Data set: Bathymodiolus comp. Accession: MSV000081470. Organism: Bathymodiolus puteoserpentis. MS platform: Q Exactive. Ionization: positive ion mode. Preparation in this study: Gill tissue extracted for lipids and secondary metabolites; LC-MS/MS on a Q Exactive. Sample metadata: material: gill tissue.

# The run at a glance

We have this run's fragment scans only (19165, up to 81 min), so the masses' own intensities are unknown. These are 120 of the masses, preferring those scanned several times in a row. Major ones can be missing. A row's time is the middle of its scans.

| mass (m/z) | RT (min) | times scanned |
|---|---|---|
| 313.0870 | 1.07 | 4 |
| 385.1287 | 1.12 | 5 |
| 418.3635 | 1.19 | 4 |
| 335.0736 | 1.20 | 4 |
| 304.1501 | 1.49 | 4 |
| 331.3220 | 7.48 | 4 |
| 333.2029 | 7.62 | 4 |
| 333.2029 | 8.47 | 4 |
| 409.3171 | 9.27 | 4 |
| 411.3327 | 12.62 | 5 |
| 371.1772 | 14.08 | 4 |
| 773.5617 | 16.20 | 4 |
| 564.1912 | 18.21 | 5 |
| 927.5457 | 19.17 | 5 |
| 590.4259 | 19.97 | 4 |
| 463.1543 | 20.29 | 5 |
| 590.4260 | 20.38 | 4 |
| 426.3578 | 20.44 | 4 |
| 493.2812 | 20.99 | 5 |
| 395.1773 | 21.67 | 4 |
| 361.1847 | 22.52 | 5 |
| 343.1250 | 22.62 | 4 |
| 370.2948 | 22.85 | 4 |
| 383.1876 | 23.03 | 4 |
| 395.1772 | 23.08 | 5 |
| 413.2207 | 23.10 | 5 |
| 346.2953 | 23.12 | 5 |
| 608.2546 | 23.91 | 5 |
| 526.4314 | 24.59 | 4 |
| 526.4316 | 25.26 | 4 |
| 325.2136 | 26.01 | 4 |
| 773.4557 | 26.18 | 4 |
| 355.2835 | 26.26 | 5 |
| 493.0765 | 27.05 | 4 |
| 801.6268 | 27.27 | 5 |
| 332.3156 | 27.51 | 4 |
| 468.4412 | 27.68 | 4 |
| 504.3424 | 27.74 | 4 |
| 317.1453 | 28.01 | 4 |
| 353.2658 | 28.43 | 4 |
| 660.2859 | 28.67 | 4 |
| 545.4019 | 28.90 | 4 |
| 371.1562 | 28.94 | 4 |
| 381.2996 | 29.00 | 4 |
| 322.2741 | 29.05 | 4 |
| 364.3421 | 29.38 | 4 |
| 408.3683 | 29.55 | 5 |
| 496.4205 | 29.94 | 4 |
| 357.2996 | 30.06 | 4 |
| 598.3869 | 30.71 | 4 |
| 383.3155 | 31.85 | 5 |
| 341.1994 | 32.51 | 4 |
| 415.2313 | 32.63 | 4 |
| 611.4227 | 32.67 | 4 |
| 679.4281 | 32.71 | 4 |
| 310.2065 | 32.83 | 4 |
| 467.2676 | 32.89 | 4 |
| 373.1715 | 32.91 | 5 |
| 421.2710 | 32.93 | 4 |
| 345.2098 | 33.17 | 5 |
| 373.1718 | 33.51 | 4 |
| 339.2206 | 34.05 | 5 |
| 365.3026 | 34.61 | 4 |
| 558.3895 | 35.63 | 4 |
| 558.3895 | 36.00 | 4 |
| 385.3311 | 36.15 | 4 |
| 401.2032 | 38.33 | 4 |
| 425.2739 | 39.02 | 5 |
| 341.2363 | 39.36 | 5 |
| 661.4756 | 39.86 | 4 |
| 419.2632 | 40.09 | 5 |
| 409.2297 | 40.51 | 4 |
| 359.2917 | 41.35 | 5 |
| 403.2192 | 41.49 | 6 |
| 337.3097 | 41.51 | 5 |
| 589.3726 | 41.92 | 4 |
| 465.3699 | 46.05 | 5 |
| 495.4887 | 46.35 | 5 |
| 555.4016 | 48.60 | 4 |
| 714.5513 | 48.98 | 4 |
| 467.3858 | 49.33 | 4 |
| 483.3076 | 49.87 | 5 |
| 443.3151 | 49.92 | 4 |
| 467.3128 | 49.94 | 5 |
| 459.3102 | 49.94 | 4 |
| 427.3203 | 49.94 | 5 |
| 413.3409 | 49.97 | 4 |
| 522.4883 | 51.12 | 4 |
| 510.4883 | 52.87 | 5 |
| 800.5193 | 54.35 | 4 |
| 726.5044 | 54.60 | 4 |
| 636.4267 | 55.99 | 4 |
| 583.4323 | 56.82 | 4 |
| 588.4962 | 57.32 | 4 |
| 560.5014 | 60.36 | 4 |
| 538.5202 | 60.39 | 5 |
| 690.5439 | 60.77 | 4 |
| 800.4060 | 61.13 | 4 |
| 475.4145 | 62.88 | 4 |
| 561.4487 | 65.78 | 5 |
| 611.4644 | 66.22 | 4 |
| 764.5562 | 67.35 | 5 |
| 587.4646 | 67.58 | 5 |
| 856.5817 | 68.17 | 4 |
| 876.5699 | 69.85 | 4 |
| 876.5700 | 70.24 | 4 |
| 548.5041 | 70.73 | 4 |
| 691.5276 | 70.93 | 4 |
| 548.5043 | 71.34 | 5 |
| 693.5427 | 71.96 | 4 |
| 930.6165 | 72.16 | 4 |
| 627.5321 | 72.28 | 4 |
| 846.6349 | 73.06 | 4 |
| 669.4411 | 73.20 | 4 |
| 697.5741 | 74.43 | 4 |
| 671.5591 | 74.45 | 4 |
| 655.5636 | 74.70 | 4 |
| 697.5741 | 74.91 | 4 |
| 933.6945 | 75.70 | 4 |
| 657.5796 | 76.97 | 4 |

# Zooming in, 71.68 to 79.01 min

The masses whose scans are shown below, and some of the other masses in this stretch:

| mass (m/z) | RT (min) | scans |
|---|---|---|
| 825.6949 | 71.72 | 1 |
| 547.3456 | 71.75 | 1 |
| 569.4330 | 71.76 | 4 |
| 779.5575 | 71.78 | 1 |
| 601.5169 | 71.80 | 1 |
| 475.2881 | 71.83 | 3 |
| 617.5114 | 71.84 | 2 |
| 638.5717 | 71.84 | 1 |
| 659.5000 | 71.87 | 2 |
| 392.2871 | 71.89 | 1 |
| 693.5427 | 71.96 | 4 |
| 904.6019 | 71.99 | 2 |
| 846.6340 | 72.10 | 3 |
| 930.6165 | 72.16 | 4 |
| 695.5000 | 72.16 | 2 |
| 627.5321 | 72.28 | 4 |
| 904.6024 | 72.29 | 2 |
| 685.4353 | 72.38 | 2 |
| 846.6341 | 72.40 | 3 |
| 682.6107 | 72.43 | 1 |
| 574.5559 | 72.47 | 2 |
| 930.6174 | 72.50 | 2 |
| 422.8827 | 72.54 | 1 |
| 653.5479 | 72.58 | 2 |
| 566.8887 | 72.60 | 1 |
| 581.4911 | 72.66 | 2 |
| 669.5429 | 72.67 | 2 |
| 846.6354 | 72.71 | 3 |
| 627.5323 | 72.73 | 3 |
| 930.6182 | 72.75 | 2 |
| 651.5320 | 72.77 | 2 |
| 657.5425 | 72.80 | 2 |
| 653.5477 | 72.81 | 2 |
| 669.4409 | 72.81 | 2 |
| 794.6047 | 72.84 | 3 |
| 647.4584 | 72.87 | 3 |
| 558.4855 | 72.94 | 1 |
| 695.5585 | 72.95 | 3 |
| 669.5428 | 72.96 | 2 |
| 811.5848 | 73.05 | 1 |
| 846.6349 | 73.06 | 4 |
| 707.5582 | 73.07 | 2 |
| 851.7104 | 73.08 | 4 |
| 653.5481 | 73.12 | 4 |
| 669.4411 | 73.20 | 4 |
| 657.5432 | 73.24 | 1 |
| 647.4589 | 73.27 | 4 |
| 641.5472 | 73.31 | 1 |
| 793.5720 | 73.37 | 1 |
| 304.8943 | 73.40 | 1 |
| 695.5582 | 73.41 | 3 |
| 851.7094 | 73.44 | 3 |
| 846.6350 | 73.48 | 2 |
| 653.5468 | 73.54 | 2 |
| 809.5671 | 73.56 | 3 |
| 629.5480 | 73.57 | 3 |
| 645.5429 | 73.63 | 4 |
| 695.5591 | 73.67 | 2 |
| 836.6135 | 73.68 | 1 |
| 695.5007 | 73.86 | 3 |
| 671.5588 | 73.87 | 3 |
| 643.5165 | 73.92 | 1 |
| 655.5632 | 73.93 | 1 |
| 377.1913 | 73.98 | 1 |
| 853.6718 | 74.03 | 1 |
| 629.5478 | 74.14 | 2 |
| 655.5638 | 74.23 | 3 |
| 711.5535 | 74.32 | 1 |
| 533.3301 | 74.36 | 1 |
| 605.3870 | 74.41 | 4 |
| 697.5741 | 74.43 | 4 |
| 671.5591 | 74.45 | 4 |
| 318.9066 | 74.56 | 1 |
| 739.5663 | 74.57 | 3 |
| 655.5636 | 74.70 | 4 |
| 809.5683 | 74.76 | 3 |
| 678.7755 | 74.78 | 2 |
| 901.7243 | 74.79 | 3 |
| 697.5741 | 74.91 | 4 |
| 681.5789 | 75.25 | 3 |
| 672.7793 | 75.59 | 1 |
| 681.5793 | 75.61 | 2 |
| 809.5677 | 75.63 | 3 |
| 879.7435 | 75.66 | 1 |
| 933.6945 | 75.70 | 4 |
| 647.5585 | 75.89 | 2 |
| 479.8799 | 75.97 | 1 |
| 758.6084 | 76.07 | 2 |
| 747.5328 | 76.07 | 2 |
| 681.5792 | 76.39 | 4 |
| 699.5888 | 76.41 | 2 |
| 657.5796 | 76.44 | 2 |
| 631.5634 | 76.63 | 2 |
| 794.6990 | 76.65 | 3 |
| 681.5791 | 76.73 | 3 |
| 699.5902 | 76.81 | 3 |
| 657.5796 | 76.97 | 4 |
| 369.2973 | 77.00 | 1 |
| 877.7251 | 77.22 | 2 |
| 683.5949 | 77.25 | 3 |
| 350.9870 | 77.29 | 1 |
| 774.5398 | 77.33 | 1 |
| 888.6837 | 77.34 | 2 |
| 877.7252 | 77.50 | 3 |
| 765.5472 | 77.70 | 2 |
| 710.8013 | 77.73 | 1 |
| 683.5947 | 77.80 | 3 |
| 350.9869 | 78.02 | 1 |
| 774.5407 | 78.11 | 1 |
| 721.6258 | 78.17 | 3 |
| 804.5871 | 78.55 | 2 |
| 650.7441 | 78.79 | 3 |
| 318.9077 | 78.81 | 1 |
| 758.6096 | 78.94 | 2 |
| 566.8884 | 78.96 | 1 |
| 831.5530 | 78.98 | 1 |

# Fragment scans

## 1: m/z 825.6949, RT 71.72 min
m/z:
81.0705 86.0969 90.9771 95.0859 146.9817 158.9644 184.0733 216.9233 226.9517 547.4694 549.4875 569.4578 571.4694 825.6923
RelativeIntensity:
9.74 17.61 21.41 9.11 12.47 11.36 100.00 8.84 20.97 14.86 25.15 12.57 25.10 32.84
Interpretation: Low-mass fragments fit 95.0859 C7H11+, 86.0969 C5H12N+, 81.0705 C6H9+.

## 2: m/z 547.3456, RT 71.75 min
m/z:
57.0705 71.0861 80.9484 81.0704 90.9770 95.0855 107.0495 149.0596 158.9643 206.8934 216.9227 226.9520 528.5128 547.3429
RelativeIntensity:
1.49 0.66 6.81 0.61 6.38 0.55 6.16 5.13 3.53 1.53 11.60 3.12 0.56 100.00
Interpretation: Low-mass fragments fit 107.0495 C7H7O+, 81.0704 C6H9+, 71.0861 C5H11+, 57.0705 C4H9+.

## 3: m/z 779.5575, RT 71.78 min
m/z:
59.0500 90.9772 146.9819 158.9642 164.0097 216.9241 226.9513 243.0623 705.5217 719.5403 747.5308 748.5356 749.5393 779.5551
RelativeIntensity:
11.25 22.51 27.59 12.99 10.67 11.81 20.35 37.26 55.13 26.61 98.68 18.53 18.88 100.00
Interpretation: Losses from the precursor: C2H4O2 to 719.5403.

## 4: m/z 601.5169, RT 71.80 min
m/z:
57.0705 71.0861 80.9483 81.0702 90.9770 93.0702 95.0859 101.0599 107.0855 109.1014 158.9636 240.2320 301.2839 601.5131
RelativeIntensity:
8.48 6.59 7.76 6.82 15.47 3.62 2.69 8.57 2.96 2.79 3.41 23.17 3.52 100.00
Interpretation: Low-mass fragments fit 109.1014 C8H13+, 107.0855 C8H11+, 101.0599 C5H9O2+, 95.0859 C7H11+, 93.0702 C7H9+, 81.0702 C6H9+, 71.0861 C5H11+, 57.0705 C4H9+.

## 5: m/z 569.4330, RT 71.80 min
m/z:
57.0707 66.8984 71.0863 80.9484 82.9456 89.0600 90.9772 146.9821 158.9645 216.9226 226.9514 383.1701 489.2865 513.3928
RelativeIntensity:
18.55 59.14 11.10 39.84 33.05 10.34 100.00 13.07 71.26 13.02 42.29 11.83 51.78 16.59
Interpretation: Tentative composition C35H62KO3+. This ion alone may not settle the call. Some main peaks are unassigned, so the spectrum may be mixed.

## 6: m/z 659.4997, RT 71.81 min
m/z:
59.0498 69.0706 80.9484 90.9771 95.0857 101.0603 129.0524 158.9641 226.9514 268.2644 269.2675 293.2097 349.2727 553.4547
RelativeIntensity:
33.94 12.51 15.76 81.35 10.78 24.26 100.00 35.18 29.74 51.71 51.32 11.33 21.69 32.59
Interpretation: Tentative composition C39H72KO5+. This ion alone may not settle the call. Some main peaks are unassigned, so the spectrum may be mixed.

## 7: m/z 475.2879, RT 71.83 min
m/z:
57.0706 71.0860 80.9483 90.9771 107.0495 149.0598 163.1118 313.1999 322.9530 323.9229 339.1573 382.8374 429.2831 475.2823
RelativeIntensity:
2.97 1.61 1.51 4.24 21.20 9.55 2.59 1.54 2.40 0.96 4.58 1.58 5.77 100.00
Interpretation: Losses from the precursor: CH2O2 to 429.2831. Low-mass fragments fit 163.1118 C11H15O+, 107.0495 C7H7O+, 71.0860 C5H11+. Formula candidates: C28H43O4S+ 0.31.

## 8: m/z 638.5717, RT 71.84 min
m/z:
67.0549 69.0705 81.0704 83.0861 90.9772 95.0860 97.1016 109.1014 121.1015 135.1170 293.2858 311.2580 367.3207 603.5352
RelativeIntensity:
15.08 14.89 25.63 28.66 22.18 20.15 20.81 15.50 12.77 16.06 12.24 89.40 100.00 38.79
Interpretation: Lipid: DG 16:1_20:1 (C39H72O5, [M+NH4]+).
Fragment ions: m/z 67.0549 C5H7+; m/z 69.0705 C5H9+; m/z 81.0704 C6H9+; m/z 83.0861 C6H11+; m/z 95.0860 C7H11+; m/z 97.1016 C7H13+; m/z 109.1014 C8H13+; m/z 121.1015 C9H13+; m/z 135.1170 C10H15+; m/z 293.2858 C20H37O+; m/z 311.2580 C19H35O3+; m/z 367.3207 C23H43O3+; m/z 603.5352 C39H71O4+ (H2O + NH3 lost)

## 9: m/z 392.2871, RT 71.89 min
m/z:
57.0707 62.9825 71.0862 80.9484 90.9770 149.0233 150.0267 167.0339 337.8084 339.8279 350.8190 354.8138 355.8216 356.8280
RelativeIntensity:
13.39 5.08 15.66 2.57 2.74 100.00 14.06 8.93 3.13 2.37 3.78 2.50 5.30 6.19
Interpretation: Low-mass fragments fit 149.0233 C8H5O3+, 71.0862 C5H11+. Possible markers: 149.0233 (phthalate).

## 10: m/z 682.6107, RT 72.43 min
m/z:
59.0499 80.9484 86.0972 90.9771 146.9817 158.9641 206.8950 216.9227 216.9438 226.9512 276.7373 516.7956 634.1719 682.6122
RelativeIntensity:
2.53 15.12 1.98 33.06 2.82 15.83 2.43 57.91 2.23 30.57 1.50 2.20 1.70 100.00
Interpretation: Likely inorganic or metal-containing ion.

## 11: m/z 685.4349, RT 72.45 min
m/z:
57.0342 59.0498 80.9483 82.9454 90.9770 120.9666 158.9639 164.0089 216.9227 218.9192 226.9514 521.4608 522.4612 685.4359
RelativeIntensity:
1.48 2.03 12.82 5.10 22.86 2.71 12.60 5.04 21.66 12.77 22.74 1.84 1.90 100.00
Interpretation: Low-mass fragments fit 59.0498 C3H7O+, 57.0342 C3H5O+.

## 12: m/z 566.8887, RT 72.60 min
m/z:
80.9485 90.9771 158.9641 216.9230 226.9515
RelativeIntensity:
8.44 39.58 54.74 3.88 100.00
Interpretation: Likely salt cluster ion.

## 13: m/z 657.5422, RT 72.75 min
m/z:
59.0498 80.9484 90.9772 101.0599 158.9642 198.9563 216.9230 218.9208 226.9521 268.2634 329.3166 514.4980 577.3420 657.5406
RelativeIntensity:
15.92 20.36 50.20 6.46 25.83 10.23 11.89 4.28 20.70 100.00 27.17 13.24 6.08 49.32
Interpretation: Low-mass fragments fit 101.0599 C5H9O2+, 59.0498 C3H7O+.

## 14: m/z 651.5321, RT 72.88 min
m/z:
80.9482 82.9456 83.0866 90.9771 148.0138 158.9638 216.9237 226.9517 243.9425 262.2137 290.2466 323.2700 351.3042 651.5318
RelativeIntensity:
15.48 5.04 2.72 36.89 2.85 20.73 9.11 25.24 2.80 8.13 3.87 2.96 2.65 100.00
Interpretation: Likely inorganic or metal-containing ion.

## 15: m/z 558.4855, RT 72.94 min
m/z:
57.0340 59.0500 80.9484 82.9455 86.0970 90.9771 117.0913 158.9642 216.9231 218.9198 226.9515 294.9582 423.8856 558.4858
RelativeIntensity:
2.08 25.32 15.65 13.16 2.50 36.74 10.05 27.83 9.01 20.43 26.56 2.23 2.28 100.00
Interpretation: Low-mass fragments fit 117.0913 C6H13O2+, 86.0970 C5H12N+, 57.0340 C3H5O+.

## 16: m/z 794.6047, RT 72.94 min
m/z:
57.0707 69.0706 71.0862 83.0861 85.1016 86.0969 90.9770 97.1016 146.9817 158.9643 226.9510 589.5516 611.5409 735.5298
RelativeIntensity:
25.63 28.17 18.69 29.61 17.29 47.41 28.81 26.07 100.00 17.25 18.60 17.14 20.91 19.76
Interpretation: Low-mass fragments fit 97.1016 C7H13+, 86.0969 C5H12N+, 85.1016 C6H13+, 83.0861 C6H11+, 71.0862 C5H11+, 69.0706 C5H9+. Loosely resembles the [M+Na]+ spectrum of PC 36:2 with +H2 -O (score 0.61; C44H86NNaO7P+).

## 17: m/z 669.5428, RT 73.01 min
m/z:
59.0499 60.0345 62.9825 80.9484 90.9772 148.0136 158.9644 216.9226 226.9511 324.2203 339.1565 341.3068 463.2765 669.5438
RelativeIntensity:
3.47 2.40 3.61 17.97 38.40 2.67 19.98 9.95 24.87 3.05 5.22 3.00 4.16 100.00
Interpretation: Likely inorganic or metal-containing ion.

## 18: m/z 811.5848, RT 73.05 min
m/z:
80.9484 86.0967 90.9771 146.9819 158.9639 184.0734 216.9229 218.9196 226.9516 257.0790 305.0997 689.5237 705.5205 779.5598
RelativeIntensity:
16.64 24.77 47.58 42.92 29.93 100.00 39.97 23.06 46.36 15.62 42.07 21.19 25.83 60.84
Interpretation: Losses from the precursor: CH4O to 779.5598. Low-mass fragments fit 86.0967 C5H12N+.

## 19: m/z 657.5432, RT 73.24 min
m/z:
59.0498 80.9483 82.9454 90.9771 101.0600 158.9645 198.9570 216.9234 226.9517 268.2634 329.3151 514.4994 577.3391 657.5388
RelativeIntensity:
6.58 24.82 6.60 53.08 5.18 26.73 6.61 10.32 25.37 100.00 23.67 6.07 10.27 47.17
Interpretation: Low-mass fragments fit 101.0600 C5H9O2+, 59.0498 C3H7O+.

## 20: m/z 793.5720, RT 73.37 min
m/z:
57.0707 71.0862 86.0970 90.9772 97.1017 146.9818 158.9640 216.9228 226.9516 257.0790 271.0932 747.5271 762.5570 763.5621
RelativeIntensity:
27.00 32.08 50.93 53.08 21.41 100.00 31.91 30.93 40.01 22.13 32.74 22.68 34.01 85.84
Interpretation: Low-mass fragments fit 97.1017 C7H13+, 86.0970 C5H12N+, 71.0862 C5H11+.

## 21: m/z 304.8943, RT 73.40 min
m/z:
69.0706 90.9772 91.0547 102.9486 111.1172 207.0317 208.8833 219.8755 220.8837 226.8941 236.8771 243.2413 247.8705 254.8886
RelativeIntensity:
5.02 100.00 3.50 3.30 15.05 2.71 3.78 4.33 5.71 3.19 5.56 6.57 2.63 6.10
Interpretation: Likely inorganic or metal-containing ion.

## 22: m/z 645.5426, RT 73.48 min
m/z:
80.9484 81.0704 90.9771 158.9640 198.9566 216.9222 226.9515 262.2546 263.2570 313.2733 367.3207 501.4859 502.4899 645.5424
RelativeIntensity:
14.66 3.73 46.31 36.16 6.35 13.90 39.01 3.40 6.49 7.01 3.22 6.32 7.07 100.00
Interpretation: Likely inorganic or metal-containing ion.

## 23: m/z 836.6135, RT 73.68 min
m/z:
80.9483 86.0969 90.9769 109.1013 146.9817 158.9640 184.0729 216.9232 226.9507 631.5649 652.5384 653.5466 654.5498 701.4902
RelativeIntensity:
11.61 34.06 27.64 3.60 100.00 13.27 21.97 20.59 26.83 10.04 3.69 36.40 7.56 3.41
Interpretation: Ion C46H88NNaO8P+, likely [M+Na]+ of C46H88NO8P; structure open. Likely class: Glycerophospholipids.
Fragment ions: m/z 86.0969 C5H12N+; m/z 146.9817 C2H5NaO4P+; m/z 631.5649 C39H76NaO4+

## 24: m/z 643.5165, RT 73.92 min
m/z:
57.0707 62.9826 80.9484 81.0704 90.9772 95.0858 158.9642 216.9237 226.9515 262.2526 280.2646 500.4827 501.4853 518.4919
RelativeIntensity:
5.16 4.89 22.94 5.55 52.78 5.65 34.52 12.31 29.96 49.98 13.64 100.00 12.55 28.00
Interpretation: Tentative composition C36H72N2O5P+. This spectrum alone may not be enough to confirm it.

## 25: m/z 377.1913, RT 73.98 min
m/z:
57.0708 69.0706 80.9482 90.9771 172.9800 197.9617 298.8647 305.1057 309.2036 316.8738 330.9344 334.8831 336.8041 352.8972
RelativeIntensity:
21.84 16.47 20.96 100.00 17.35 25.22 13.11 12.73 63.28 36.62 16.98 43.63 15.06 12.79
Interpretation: Low-mass fragments fit 69.0706 C5H9+.

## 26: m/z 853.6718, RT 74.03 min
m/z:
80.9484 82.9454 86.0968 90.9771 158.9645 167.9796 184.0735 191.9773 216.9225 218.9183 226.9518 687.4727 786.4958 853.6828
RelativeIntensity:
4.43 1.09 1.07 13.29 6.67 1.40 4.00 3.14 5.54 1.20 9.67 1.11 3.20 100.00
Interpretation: Low-mass fragments fit 86.0968 C5H12N+.

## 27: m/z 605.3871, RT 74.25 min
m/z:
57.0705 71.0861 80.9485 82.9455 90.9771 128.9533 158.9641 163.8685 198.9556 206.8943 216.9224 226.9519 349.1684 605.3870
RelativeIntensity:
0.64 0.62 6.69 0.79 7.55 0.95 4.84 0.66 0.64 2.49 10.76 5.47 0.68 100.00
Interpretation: Low-mass fragments fit 71.0861 C5H11+, 57.0705 C4H9+.

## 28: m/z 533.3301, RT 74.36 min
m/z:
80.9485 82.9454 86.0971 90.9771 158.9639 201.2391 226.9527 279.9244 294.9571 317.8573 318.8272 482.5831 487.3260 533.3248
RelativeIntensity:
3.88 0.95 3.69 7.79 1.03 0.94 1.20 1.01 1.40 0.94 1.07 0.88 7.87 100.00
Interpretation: Losses from the precursor: CH2O2 to 487.3260. Low-mass fragments fit 86.0971 C5H12N+. Possible markers: 86.0971 (leucine or isoleucine immonium).

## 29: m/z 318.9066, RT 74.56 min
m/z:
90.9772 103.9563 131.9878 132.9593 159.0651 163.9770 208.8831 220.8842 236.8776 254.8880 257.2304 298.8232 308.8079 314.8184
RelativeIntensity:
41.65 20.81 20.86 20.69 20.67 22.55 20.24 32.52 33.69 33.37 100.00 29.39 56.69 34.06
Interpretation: Likely inorganic or metal-containing ion.

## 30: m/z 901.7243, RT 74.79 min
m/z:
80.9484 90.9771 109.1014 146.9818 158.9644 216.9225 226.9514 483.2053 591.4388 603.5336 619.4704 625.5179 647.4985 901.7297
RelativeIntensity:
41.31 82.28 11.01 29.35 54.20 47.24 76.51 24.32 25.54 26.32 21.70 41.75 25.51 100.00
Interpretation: Low-mass fragments fit 109.1014 C8H13+.

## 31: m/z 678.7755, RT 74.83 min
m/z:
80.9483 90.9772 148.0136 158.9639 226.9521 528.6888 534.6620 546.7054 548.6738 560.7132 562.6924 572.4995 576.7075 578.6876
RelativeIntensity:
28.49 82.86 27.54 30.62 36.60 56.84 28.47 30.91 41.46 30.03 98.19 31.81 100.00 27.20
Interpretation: Likely inorganic or metal-containing ion.

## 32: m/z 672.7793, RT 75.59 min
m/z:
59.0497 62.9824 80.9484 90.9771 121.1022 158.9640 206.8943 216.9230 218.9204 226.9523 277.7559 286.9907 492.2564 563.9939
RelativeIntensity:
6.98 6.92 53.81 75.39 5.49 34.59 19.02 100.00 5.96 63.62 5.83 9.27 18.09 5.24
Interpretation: Likely inorganic or metal-containing ion.

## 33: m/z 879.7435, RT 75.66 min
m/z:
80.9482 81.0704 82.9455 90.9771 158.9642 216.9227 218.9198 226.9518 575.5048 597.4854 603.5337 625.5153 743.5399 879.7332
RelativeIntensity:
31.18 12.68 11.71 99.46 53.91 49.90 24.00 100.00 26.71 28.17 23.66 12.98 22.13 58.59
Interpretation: Composition C55H100NaO6+; not identified further. Some main peaks are unassigned, so the spectrum may be mixed.

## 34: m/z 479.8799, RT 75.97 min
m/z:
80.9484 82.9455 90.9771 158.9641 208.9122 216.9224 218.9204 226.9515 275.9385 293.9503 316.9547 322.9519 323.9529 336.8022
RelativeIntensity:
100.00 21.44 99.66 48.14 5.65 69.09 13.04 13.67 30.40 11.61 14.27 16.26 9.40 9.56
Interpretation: Likely inorganic or metal-containing ion.

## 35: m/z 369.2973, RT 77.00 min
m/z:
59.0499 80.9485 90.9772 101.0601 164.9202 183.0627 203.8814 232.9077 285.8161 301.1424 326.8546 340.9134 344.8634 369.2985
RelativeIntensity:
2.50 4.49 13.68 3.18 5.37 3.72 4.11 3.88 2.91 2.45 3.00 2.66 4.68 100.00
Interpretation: Low-mass fragments fit 101.0601 C5H9O2+.

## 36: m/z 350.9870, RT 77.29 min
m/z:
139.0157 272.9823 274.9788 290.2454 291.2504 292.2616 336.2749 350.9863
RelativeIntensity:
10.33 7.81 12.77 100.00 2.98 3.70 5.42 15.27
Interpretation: Tentative composition C9H18Cl3NaO4P+. The selected precursor is its M+2 isotope peak.

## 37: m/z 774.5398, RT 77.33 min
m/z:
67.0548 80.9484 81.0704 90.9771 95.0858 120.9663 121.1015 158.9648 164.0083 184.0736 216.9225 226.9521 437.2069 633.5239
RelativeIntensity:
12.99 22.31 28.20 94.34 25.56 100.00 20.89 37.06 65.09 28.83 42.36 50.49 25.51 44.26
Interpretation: Tentative composition C43H78NNaO7P+. Some main peaks are unassigned, so the spectrum may be mixed.

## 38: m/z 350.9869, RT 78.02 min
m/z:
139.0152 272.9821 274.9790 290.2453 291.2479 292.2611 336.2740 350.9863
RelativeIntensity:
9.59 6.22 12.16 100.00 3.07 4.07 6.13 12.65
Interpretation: Tentative composition C9H18Cl3NaO4P+. The selected precursor is its M+2 isotope peak.

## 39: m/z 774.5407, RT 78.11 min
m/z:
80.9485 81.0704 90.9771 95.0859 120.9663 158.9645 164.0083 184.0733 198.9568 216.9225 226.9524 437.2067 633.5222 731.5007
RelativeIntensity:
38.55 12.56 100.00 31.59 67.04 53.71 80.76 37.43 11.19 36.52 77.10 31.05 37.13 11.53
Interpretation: Tentative composition C43H78NNaO7P+. Some main peaks are unassigned, so the spectrum may be mixed.

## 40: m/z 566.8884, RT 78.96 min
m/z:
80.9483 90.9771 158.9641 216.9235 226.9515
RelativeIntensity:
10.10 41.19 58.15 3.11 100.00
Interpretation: Likely salt cluster ion.

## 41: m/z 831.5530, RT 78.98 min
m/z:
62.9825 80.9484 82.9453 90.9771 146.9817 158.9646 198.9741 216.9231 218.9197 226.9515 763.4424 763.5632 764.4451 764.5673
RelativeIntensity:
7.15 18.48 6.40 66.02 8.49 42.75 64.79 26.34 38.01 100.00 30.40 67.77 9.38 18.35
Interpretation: No annotation.

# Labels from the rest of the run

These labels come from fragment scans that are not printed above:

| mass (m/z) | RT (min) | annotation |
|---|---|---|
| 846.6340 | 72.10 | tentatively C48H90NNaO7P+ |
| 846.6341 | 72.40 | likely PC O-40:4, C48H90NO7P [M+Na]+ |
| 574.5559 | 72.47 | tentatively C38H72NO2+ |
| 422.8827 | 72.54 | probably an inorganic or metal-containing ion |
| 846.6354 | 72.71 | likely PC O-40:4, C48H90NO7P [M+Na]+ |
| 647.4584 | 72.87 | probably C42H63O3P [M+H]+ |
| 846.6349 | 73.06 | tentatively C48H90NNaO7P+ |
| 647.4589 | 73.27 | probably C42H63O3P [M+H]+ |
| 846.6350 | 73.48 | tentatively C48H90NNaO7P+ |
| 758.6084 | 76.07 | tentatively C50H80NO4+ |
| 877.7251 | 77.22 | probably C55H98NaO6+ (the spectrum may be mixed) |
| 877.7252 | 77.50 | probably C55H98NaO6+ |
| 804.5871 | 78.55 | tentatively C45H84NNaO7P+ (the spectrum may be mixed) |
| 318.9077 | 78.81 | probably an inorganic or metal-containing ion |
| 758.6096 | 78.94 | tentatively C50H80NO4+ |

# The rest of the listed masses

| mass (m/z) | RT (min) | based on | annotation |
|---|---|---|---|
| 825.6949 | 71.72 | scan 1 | unknown |
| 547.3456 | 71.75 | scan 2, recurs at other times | unknown (perhaps background, or a peak's tail) |
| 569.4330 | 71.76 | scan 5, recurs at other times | tentatively C35H62KO3+ (the spectrum may be mixed) (perhaps background, or a peak's tail) |
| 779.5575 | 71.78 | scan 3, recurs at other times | unknown (perhaps background, or a peak's tail) |
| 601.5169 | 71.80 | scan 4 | unknown |
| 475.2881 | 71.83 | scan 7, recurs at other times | unknown (perhaps background, or a peak's tail) |
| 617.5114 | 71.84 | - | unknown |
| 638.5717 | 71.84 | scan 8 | DG 16:1_20:1, C39H72O5 [M+NH4]+ |
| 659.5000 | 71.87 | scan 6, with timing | probably [M+K]+ of the molecule that gives 638.5717 (DG 16:1_20:1) |
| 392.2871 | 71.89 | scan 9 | unknown |
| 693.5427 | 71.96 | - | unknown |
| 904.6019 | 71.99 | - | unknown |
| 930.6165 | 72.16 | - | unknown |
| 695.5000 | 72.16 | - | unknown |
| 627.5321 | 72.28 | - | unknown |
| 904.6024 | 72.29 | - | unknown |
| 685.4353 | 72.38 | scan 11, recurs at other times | unknown (perhaps background, or a peak's tail) |
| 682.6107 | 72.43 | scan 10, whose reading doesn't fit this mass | unknown |
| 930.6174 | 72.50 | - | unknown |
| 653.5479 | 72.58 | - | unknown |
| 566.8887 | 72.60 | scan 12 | probably a salt cluster ion |
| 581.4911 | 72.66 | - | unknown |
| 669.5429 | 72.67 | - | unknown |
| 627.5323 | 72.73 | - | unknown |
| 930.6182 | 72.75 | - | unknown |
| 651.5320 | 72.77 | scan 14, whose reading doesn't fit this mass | unknown |
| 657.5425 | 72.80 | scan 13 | unknown |
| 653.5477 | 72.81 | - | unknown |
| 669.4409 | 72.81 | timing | probably [M+Na]+ of the molecule that gives 647.4584 (C42H63O3P) |
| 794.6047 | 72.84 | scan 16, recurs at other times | unknown (perhaps background, or a peak's tail) |
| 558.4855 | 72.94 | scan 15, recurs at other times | unknown (perhaps background, or a peak's tail) |
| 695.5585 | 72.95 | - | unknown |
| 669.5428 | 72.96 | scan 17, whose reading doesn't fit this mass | unknown |
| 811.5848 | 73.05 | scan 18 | unknown |
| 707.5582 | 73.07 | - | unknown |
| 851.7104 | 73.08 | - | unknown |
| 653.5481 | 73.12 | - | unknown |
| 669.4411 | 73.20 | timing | probably [M+Na]+ of the molecule that gives 647.4589 (C42H63O3P) |
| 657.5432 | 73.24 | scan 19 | unknown |
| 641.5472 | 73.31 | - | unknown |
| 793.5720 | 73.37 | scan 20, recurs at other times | unknown (perhaps background, or a peak's tail) |
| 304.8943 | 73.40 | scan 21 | probably an inorganic or metal-containing ion |
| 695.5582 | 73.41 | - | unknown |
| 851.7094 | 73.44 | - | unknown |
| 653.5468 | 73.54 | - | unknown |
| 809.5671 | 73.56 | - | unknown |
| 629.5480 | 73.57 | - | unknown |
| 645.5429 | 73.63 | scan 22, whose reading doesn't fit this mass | unknown |
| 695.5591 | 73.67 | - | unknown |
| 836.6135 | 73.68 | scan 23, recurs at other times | probably C46H88NO8P [M+Na]+ (perhaps background, or a peak's tail) |
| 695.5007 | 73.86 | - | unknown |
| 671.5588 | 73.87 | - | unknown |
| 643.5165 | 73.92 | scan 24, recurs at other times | tentatively C36H72N2O5P+ (perhaps background, or a peak's tail) |
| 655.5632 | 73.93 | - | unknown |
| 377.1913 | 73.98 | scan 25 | unknown |
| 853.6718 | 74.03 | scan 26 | unknown |
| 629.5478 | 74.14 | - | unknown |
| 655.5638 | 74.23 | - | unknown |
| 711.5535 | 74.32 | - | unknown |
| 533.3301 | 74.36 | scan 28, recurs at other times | unknown (perhaps background, or a peak's tail) |
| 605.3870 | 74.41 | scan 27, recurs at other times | unknown (perhaps background, or a peak's tail) |
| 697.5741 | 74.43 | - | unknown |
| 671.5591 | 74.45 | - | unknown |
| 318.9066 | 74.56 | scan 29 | probably an inorganic or metal-containing ion |
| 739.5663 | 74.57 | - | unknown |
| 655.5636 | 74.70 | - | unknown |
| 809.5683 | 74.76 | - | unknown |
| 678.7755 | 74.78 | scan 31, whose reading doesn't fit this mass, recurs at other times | unknown (perhaps background, or a peak's tail) |
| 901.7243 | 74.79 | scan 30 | unknown |
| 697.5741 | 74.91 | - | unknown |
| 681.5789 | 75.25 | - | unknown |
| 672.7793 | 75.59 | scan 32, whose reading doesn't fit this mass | unknown |
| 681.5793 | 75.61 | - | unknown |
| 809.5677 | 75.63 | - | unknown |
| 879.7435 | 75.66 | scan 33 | probably C55H100NaO6+ (the spectrum may be mixed) |
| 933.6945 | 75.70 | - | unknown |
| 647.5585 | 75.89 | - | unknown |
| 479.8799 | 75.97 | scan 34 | probably an inorganic or metal-containing ion |
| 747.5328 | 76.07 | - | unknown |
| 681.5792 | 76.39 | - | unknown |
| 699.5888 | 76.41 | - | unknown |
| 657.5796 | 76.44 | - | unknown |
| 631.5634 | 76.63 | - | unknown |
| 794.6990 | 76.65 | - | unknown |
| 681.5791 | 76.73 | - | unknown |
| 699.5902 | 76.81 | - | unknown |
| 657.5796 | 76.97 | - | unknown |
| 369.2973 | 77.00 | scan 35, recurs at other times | unknown (perhaps background, or a peak's tail) |
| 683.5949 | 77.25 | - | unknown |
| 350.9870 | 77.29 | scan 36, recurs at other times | perhaps an isotope peak of C9H18Cl3NaO4P+ (perhaps background, or a peak's tail) |
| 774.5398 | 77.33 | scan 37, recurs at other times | tentatively C43H78NNaO7P+ (the spectrum may be mixed) (perhaps background, or a peak's tail) |
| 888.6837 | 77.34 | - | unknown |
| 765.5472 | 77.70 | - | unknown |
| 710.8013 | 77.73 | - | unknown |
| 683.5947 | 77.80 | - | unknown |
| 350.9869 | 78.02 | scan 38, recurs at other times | perhaps an isotope peak of C9H18Cl3NaO4P+ (perhaps background, or a peak's tail) |
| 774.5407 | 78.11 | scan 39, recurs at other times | tentatively C43H78NNaO7P+ (the spectrum may be mixed) (perhaps background, or a peak's tail) |
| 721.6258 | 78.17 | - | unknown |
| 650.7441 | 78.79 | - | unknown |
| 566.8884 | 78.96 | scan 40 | probably a salt cluster ion |
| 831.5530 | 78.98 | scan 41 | unknown |

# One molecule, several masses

- At 71.84 min, 2 masses probably come from one molecule, DG 16:1_20:1 (C39H72O5): 638.5717 [M+NH4]+ and 659.5000 [M+K]+.
- At 72.87 min, 2 masses probably come from one molecule, C42H63O3P: 647.4584 [M+H]+ and 669.4409 [M+Na]+.
- At 73.27 min, 2 masses probably come from one molecule, C42H63O3P: 647.4589 [M+H]+ and 669.4411 [M+Na]+.